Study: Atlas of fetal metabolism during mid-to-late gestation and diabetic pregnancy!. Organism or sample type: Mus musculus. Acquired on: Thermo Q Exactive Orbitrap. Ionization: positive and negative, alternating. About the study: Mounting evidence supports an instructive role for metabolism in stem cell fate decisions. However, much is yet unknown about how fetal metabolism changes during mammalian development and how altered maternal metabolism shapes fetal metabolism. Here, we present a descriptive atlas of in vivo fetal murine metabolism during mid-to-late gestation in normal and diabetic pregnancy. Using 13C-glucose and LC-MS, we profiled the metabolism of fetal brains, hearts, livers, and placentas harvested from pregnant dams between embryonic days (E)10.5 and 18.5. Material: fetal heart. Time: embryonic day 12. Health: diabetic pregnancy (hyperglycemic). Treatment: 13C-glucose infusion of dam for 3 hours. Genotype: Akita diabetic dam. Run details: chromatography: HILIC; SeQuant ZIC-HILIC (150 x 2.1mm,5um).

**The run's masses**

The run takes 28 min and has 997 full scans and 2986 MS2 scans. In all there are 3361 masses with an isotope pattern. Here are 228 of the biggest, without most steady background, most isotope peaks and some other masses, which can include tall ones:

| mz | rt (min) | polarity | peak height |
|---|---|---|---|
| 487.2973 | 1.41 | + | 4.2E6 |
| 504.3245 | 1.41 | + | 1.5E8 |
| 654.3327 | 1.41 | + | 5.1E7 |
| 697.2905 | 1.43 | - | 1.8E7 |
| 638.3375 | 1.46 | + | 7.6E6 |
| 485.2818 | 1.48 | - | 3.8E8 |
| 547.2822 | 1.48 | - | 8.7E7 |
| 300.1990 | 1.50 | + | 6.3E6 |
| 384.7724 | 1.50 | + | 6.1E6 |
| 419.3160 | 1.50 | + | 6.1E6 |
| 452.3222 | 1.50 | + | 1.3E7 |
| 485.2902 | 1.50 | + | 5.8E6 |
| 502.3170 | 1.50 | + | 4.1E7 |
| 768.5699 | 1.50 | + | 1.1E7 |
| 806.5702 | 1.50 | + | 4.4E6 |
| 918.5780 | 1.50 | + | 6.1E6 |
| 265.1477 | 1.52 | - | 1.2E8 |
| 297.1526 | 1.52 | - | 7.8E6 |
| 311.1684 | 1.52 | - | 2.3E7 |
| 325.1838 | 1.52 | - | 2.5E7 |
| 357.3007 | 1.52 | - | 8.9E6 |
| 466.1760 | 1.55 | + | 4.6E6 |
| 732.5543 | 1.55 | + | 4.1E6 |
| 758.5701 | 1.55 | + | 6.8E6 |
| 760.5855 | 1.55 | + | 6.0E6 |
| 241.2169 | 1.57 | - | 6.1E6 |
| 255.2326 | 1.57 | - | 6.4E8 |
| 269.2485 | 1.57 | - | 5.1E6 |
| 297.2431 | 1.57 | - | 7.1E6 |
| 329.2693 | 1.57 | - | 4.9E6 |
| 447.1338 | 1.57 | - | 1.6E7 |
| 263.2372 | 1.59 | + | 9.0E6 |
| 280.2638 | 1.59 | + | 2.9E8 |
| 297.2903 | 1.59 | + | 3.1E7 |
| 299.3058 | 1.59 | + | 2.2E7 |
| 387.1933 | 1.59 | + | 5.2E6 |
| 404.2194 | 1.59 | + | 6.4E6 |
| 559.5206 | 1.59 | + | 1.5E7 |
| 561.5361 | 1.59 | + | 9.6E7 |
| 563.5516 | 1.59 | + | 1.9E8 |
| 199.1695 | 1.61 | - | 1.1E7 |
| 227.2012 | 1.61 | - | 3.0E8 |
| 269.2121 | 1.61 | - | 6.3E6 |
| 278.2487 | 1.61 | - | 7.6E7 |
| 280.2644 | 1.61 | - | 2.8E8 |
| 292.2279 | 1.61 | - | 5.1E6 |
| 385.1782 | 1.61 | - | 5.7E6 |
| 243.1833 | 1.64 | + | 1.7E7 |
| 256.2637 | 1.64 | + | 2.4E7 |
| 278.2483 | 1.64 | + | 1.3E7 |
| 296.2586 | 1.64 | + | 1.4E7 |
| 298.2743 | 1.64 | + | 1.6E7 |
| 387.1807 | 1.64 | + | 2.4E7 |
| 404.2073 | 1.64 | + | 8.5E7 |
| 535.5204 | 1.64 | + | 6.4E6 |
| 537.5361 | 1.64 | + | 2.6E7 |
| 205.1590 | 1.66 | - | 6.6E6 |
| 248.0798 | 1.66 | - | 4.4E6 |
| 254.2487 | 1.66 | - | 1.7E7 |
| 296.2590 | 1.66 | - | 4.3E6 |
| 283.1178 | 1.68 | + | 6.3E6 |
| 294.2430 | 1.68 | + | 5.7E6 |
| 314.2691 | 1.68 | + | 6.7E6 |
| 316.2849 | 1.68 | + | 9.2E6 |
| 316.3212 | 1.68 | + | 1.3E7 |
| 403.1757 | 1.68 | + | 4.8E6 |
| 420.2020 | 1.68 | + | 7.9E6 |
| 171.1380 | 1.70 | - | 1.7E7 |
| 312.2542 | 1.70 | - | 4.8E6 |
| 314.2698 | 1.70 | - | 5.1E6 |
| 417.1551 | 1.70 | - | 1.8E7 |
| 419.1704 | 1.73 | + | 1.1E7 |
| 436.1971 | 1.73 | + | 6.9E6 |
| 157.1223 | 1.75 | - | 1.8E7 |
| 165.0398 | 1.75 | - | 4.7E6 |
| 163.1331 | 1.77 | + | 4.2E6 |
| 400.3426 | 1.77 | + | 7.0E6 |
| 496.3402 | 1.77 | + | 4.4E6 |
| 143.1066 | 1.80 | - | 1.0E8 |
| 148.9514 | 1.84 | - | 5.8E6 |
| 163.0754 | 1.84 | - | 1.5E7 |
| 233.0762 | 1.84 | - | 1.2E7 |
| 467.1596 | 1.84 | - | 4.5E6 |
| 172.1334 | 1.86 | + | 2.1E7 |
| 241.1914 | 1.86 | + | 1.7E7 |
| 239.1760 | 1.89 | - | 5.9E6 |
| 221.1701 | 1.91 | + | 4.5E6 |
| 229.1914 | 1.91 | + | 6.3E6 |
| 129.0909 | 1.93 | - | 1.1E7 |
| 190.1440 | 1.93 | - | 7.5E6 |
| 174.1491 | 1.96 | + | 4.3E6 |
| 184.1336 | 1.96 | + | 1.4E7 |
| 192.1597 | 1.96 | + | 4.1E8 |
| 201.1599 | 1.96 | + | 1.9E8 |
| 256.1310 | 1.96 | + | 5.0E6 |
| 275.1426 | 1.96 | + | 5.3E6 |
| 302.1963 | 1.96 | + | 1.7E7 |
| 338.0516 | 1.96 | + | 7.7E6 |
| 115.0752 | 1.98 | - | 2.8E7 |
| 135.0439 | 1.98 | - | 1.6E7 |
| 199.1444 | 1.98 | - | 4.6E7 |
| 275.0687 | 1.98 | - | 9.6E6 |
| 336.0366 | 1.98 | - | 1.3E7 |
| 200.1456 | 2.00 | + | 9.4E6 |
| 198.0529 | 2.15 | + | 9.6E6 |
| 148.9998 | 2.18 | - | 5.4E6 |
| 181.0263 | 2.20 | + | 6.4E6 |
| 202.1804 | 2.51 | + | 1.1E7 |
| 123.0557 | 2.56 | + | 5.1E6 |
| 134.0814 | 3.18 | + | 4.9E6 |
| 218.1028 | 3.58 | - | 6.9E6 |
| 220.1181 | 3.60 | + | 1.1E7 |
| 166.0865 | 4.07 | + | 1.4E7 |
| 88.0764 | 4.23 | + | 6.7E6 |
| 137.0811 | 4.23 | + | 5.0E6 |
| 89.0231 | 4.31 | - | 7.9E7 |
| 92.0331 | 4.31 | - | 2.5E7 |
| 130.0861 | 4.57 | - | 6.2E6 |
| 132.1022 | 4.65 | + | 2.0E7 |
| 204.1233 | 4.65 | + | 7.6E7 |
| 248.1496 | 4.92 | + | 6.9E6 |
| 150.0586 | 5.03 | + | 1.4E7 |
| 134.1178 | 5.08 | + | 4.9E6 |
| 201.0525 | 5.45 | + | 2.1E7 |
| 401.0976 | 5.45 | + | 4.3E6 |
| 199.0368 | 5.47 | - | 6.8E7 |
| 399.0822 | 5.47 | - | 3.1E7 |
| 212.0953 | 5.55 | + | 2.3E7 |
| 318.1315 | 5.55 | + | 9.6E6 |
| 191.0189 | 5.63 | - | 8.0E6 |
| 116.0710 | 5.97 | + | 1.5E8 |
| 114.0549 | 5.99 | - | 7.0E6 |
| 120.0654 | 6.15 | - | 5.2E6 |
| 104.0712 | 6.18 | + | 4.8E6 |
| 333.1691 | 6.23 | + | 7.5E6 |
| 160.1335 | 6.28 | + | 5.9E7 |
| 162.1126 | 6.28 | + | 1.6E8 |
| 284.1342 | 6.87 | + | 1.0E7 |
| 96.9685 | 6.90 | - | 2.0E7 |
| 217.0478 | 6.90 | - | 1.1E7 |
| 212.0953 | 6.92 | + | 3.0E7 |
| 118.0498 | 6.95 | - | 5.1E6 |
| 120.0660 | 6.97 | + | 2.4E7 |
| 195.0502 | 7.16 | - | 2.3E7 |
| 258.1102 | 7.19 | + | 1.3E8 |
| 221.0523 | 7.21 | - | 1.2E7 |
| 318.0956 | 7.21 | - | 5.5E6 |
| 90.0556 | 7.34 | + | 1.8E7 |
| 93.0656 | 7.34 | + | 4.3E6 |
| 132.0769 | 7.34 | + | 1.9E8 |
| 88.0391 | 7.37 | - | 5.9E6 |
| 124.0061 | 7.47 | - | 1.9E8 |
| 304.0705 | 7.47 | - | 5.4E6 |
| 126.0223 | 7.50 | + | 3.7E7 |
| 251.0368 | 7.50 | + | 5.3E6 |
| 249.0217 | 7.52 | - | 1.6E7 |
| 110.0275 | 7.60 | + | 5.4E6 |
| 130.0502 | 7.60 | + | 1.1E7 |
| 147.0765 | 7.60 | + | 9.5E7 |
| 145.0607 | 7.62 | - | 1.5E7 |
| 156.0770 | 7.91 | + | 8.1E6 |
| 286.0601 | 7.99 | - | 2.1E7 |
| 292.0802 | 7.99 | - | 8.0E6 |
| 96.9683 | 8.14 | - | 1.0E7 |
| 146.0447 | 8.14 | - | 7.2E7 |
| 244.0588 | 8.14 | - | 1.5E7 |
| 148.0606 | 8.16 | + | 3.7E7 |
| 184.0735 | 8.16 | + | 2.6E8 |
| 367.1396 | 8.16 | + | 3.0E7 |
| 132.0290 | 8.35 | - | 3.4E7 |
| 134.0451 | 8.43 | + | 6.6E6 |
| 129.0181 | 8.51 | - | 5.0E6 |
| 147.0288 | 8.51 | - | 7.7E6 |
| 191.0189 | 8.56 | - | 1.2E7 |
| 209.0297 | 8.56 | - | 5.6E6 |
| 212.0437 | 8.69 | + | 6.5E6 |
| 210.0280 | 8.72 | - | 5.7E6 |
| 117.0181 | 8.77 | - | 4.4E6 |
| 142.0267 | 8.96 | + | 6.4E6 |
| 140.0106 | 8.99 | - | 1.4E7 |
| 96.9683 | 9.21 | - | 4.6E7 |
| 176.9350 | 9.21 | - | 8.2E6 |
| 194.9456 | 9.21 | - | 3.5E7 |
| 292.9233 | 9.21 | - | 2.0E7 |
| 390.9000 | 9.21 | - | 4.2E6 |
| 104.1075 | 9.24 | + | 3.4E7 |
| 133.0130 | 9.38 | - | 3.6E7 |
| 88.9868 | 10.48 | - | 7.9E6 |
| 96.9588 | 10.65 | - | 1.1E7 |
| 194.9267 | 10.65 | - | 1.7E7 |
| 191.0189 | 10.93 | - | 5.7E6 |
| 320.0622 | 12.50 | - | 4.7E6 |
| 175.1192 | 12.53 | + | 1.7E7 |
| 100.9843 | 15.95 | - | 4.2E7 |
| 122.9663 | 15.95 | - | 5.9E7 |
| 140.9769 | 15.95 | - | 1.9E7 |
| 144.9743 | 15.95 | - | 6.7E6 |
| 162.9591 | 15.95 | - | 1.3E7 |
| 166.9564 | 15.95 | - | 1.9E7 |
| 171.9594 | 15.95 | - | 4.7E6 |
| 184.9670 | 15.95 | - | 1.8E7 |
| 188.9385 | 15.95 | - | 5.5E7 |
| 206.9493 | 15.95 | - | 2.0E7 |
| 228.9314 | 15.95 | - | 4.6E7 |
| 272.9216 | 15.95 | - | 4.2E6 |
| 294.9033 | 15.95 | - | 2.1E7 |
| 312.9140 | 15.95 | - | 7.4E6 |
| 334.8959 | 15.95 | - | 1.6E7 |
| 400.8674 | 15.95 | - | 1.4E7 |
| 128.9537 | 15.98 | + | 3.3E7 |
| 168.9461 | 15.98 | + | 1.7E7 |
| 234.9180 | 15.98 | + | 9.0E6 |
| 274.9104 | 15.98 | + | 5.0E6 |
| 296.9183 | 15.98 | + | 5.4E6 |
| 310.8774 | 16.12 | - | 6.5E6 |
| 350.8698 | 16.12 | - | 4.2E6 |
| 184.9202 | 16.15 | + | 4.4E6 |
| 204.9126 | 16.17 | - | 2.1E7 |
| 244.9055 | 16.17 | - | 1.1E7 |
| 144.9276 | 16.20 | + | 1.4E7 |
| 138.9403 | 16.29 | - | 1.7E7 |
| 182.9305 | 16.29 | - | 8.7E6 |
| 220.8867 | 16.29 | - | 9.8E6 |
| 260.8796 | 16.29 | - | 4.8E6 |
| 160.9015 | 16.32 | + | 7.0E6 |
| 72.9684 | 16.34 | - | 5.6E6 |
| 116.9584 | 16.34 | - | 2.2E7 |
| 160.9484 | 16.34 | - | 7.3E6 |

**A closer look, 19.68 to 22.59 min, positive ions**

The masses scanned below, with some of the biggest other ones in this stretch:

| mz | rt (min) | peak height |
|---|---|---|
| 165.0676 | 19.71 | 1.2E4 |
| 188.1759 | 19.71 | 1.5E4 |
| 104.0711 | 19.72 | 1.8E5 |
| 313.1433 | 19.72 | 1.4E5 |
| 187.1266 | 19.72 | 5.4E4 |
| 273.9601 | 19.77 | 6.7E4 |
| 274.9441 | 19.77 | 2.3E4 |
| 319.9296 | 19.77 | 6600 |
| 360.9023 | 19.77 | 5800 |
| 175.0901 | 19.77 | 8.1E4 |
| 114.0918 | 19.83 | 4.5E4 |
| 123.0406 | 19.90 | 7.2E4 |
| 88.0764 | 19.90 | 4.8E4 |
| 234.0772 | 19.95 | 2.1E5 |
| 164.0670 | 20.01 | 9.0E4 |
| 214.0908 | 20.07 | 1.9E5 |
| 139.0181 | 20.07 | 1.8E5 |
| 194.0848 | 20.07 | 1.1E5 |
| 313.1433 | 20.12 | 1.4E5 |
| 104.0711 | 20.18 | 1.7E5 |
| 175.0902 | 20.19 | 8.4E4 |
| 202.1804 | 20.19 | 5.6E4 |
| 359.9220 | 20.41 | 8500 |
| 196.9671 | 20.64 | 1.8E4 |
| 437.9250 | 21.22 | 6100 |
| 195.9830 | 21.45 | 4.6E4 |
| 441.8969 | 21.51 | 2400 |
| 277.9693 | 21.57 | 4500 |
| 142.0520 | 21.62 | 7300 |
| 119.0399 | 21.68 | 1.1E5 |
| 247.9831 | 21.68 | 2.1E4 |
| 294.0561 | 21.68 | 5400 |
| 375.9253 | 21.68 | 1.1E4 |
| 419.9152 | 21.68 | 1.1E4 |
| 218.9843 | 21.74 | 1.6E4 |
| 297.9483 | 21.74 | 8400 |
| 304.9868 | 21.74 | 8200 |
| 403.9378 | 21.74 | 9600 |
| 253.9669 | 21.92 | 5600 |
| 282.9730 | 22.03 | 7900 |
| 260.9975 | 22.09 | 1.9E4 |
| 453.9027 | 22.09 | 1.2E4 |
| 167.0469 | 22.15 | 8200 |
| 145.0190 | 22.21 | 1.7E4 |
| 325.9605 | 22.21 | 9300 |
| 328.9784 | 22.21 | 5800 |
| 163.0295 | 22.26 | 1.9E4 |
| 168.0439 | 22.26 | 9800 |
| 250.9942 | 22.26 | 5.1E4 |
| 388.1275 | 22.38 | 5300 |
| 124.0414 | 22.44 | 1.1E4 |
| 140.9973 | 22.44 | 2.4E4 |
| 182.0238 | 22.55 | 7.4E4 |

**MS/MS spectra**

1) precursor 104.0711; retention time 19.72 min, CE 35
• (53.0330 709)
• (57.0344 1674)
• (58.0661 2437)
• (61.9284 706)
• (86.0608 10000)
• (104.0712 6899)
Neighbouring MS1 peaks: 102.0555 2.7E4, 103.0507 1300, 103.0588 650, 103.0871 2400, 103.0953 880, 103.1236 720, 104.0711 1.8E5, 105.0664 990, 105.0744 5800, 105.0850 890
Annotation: Tentatively 3-aminoisobutanoic acid, CC(CN)C(=O)O (C4H9NO2, [M+H]+). Estimated probability 0.62.
Ranked candidates for C4H9NO2 [M+H]+:
- 3-aminoisobutanoic acid, CC(CN)C(=O)O (62%)
- something else (38%)
Peaks:
- 57.0344 C3H5O+
- 58.0661 C3H8N+
- 86.0608 C4H8NO+
- 104.0712 precursor

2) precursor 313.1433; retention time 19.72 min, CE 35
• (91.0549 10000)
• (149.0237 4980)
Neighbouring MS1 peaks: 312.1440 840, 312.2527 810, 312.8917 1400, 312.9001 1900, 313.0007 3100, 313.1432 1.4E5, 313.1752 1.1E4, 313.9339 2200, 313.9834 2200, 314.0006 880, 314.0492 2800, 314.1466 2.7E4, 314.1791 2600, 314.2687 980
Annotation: Likely Benzyl butyl phthalate, CCCCOC(=O)c1ccccc1C(=O)OCc1ccccc1 or a close isomer (C19H20O4, [M+H]+). Estimated probability 0.86. Class: Benzene and substituted derivatives.
Peaks:
- 91.0549 C7H7+
- 149.0237 C8H5O3+

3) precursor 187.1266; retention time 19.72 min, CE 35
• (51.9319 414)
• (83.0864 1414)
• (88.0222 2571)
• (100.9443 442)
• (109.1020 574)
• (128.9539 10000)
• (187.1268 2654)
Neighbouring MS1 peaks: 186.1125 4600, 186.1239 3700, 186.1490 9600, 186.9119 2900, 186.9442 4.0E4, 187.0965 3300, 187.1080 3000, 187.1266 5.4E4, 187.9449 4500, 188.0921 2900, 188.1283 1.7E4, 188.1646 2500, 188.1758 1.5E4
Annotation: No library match. No formula scored well. By mass alone: 109.1020 C8H13+, 83.0864 C6H11+. The spectrum may be mixed.

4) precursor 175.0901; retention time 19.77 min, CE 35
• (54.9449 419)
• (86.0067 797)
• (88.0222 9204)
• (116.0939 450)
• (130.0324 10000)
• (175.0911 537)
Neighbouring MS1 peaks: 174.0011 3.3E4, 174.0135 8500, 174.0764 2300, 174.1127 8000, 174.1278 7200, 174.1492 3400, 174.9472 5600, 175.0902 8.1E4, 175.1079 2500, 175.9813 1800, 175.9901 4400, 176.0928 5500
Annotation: Tentatively N,N-dimethylmorpholine-4-carbothioamide, CN(C)C(=S)N1CCOCC1 (C7H14N2OS, [M+H]+). Estimated probability 0.59.
Ranked candidates for C7H14N2OS [M+H]+:
- N,N-dimethylmorpholine-4-carbothioamide, CN(C)C(=S)N1CCOCC1 (59%)
- something else (41%)
Peaks:
- 86.0067 C3H4NS+
- 88.0222 C3H6NS+
- 130.0324 C5H8NOS+
- 175.0911 precursor

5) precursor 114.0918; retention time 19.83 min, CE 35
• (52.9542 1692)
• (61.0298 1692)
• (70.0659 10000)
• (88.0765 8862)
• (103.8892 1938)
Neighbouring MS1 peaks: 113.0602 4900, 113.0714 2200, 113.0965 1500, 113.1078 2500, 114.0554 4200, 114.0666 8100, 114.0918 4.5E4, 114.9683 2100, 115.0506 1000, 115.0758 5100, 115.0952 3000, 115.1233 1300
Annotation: C6H12NO+; most likely C6H11NO as [M+H]+. No structure assigned. Estimated probability 0.72.
Ranked candidates for C6H11NO [M+H]+:
- 2,4,5-trimethyl-2,5-dihydro-1,3-oxazole, CC1=NC(C)OC1C (14%)
- something else (86%)
Peaks:
- 70.0659 C4H8N+
- 88.0765 C4H10NO+

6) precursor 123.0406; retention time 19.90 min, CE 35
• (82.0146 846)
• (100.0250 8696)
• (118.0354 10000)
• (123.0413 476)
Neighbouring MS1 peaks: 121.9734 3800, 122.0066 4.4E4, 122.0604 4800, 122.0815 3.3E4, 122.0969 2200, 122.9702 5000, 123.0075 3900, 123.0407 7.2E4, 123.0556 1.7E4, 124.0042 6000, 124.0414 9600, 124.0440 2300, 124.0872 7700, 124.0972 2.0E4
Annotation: Probably not a sample metabolite as such: magnesium adduct ion, MgC4H7N2O+. Estimated probability 0.90.

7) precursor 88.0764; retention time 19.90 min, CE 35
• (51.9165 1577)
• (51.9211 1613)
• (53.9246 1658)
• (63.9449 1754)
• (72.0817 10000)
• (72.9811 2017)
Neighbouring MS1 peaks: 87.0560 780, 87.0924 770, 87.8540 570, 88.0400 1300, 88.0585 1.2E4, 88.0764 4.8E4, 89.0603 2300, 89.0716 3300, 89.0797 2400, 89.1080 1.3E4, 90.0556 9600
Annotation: Ion formula C4H10NO+; adduct and structure open. This scan alone may not settle the call.

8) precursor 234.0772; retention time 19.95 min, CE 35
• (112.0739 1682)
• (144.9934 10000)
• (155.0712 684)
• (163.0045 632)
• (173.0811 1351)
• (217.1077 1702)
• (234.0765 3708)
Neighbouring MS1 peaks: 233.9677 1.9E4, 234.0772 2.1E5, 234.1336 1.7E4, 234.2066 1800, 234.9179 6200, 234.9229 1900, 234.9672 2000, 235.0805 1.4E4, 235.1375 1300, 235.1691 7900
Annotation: Tentatively C[N+](C)(CCO)CCCS(=O)(=O)[O-] (C7H17NO4S, [M+Na]+). Estimated probability 0.59. Class: Organic sulfonic acids and derivatives.
Ranked candidates for C7H17NO4S [M+Na]+:
- C[N+](C)(CCO)CCCS(=O)(=O)[O-] (59%)
- something else (41%)
Peaks:
- 112.0739 C4H11NNaO+
- 144.9934 C3H6NaO3S+
- 163.0045 C3H8NaO4S+
- 234.0765 precursor

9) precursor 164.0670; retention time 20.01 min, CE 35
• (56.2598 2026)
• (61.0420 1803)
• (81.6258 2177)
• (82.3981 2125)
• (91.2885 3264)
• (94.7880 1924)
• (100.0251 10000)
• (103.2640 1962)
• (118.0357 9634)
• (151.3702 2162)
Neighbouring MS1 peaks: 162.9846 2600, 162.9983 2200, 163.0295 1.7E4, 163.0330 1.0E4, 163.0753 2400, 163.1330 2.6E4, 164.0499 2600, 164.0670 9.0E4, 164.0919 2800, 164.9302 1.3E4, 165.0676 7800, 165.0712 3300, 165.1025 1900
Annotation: Probably not a sample metabolite as such: magnesium adduct ion, MgC6H10N3O+. This scan alone may not settle the call. Estimated probability 0.88.

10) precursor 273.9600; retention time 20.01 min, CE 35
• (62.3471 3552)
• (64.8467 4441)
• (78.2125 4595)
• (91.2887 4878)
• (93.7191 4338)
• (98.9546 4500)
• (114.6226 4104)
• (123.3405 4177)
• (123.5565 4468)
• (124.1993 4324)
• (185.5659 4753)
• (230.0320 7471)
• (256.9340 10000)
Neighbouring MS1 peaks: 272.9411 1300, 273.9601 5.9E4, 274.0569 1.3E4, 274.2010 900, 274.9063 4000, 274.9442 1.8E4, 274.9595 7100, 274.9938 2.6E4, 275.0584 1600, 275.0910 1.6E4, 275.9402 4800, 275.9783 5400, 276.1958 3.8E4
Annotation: Tentative composition C5H6ClN5NaOS2+. Much of the strong signal is not assigned to this ion.

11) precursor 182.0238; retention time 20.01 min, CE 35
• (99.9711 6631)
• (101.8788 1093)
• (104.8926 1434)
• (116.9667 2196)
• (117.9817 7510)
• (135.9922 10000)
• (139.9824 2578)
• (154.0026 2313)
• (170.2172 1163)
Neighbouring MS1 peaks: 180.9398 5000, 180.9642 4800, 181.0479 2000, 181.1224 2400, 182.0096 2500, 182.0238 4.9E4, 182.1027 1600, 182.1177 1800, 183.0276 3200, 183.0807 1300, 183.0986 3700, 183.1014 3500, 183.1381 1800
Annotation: Likely inorganic or metal-containing ion. Estimated probability 0.80.

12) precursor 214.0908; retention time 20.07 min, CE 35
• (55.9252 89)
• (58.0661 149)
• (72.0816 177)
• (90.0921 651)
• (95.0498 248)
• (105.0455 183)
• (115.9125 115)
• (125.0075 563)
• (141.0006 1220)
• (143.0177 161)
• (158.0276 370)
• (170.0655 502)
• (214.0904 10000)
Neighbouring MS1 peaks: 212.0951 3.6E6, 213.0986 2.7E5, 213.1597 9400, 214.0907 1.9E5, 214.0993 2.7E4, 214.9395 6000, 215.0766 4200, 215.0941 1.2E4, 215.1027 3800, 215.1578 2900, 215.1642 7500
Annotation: Tentative composition C7H18NO4S+. What was isolated is the M+2 isotope of that ion.

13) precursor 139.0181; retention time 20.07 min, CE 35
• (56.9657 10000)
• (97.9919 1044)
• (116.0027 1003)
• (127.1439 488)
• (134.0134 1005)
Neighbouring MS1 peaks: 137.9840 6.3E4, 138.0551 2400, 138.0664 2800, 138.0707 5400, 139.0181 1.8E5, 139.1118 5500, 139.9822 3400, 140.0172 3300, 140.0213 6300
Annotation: Probably not a sample metabolite as such: calcium adduct ion, CaC4H7N2O+. This scan alone may not settle the call. Estimated probability 0.90.

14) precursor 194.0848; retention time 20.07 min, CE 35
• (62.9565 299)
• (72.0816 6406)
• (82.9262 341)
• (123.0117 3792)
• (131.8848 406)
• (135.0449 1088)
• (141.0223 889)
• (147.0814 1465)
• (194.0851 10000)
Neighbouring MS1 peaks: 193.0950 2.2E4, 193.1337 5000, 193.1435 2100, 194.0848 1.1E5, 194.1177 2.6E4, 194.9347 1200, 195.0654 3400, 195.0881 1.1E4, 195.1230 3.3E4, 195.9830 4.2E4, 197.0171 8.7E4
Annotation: Tentative composition C7H16NO3S+. Estimated probability 0.77.
Peaks:
- 72.0816 C4H10N+
- 123.0117 C3H7O3S+
- 194.0851 precursor

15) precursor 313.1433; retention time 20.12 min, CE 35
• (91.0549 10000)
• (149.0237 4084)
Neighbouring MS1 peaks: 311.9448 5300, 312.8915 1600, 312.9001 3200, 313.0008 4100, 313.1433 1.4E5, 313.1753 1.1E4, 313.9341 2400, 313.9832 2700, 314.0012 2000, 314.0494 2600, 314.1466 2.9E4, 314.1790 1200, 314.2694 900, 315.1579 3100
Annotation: Likely Benzyl butyl phthalate, CCCCOC(=O)c1ccccc1C(=O)OCc1ccccc1 or a close isomer (C19H20O4, [M+H]+). Estimated probability 0.85.
Peaks:
- 91.0549 C7H7+
- 149.0237 C8H5O3+

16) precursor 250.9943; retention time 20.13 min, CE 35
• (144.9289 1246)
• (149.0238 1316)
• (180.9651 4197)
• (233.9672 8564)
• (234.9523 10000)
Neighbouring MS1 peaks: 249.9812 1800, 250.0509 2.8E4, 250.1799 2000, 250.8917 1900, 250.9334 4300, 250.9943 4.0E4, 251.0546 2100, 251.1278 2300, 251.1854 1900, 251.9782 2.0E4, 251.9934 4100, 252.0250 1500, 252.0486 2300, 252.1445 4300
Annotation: Likely inorganic or metal-containing ion. Estimated probability 0.80.

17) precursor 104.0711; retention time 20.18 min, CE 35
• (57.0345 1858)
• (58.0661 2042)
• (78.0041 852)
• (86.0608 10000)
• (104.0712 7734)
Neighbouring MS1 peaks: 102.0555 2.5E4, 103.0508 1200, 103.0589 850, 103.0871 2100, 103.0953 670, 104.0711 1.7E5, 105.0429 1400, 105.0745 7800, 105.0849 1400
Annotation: Tentatively 3-aminoisobutanoic acid, CC(CN)C(=O)O (C4H9NO2, [M+H]+). Estimated probability 0.62.
Ranked candidates for C4H9NO2 [M+H]+:
- 3-aminoisobutanoic acid, CC(CN)C(=O)O (62%)
- something else (38%)
Peaks:
- 57.0345 C3H5O+
- 58.0661 C3H8N+
- 86.0608 C4H8NO+
- 104.0712 precursor

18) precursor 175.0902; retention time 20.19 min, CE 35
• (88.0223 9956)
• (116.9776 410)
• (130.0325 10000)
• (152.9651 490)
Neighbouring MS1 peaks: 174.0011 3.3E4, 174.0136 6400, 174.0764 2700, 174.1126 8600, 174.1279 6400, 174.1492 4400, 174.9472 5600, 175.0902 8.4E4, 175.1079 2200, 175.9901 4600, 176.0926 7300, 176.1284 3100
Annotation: Tentative composition C7H15N2OS+. Estimated probability 0.83.
Peaks:
- 88.0223 C3H6NS+
- 130.0325 C5H8NOS+

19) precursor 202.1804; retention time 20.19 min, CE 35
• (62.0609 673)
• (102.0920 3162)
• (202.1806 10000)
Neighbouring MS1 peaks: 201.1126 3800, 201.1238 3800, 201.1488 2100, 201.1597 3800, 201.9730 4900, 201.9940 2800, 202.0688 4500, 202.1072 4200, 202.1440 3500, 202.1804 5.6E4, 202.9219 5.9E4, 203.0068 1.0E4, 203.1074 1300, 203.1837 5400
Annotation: Likely 4-Hydroxy-1-(2-hydroxyethyl)-2,2,6,6-tetramethylpiperidine, CC1(C)CC(O)CC(C)(C)N1CCO or a close isomer (C11H23NO2, [M+H]+). Estimated probability 0.74. The spectrum may be mixed.
Ranked candidates for C11H23NO2 [M+H]+:
- 4-Hydroxy-1-(2-hydroxyethyl)-2,2,6,6-tetramethylpiperidine, CC1(C)CC(O)CC(C)(C)N1CCO (35%)
- something else (65%)
Peaks:
- 62.0609 C2H8NO+
- 102.0920 C5H12NO+
- 202.1806 precursor

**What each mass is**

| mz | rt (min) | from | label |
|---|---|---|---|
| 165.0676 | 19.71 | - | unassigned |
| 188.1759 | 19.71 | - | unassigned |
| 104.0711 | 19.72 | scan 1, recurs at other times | tentatively 3-aminoisobutanoic acid, C4H9NO2 [M+H]+ (perhaps background, or a peak's tail) |
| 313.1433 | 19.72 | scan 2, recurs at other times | likely Benzyl butyl phthalate or an isomer, C19H20O4 [M+H]+, usually a lab contaminant (perhaps background, or a peak's tail) |
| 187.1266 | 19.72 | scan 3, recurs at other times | unassigned (perhaps background, or a peak's tail) |
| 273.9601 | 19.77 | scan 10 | tentatively C5H6ClN5NaOS2+ (the spectrum may be mixed) |
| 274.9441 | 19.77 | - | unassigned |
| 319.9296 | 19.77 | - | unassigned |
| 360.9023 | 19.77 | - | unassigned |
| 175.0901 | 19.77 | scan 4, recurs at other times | tentatively N,N-dimethylmorpholine-4-carbothioamide, C7H14N2OS [M+H]+ (perhaps background, or a peak's tail) |
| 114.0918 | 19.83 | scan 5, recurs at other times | probably C6H11NO [M+H]+ (perhaps background, or a peak's tail) |
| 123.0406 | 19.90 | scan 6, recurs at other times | probably a magnesium adduct ion (perhaps background, or a peak's tail) |
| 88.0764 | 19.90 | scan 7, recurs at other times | probably C4H10NO+ (perhaps background, or a peak's tail) |
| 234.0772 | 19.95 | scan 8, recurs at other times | tentatively C[N+](C)(CCO)CCCS(=O)(=O)[O-], C7H17NO4S [M+Na]+, usually a lab contaminant (perhaps background, or a peak's tail) |
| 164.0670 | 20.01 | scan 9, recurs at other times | probably a magnesium adduct ion (perhaps background, or a peak's tail) |
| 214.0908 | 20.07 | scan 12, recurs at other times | perhaps an isotope peak of C7H18NO4S+ (perhaps background, or a peak's tail) |
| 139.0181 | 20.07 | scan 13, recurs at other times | probably a calcium adduct ion (perhaps background, or a peak's tail) |
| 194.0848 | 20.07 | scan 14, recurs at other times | tentatively C7H16NO3S+ (perhaps background, or a peak's tail) |
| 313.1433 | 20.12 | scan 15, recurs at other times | likely Benzyl butyl phthalate or an isomer, C19H20O4 [M+H]+, usually a lab contaminant (perhaps background, or a peak's tail) |
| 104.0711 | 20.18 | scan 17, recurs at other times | tentatively 3-aminoisobutanoic acid, C4H9NO2 [M+H]+ (perhaps background, or a peak's tail) |
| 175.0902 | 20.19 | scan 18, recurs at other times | tentatively C7H15N2OS+ (perhaps background, or a peak's tail) |
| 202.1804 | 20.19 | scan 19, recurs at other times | likely 4-Hydroxy-1-(2-hydroxyethyl)-2,2,6,6-tetramethylpiperidine or an isomer, C11H23NO2 [M+H]+ (the spectrum may be mixed), usually a lab contaminant (perhaps background, or a peak's tail) |
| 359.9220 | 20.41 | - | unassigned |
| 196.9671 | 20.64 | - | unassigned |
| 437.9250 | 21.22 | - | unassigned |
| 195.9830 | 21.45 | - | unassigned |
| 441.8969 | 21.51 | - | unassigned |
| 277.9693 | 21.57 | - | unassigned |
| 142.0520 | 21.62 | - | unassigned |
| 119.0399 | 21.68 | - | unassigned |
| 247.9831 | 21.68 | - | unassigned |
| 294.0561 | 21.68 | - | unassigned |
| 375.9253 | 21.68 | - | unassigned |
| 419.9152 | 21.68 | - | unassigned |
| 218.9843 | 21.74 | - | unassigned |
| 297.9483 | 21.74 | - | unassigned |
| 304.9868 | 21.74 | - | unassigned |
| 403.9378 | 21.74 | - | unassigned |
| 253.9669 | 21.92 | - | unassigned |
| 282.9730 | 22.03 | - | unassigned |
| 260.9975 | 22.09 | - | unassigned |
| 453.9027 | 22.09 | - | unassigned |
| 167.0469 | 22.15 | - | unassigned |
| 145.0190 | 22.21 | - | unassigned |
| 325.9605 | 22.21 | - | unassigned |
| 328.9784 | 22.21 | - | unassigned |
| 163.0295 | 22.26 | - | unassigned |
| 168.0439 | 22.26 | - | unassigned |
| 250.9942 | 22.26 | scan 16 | probably an inorganic or metal-containing ion |
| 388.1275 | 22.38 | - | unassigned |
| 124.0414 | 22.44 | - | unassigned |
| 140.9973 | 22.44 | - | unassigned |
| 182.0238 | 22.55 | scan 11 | probably an inorganic or metal-containing ion |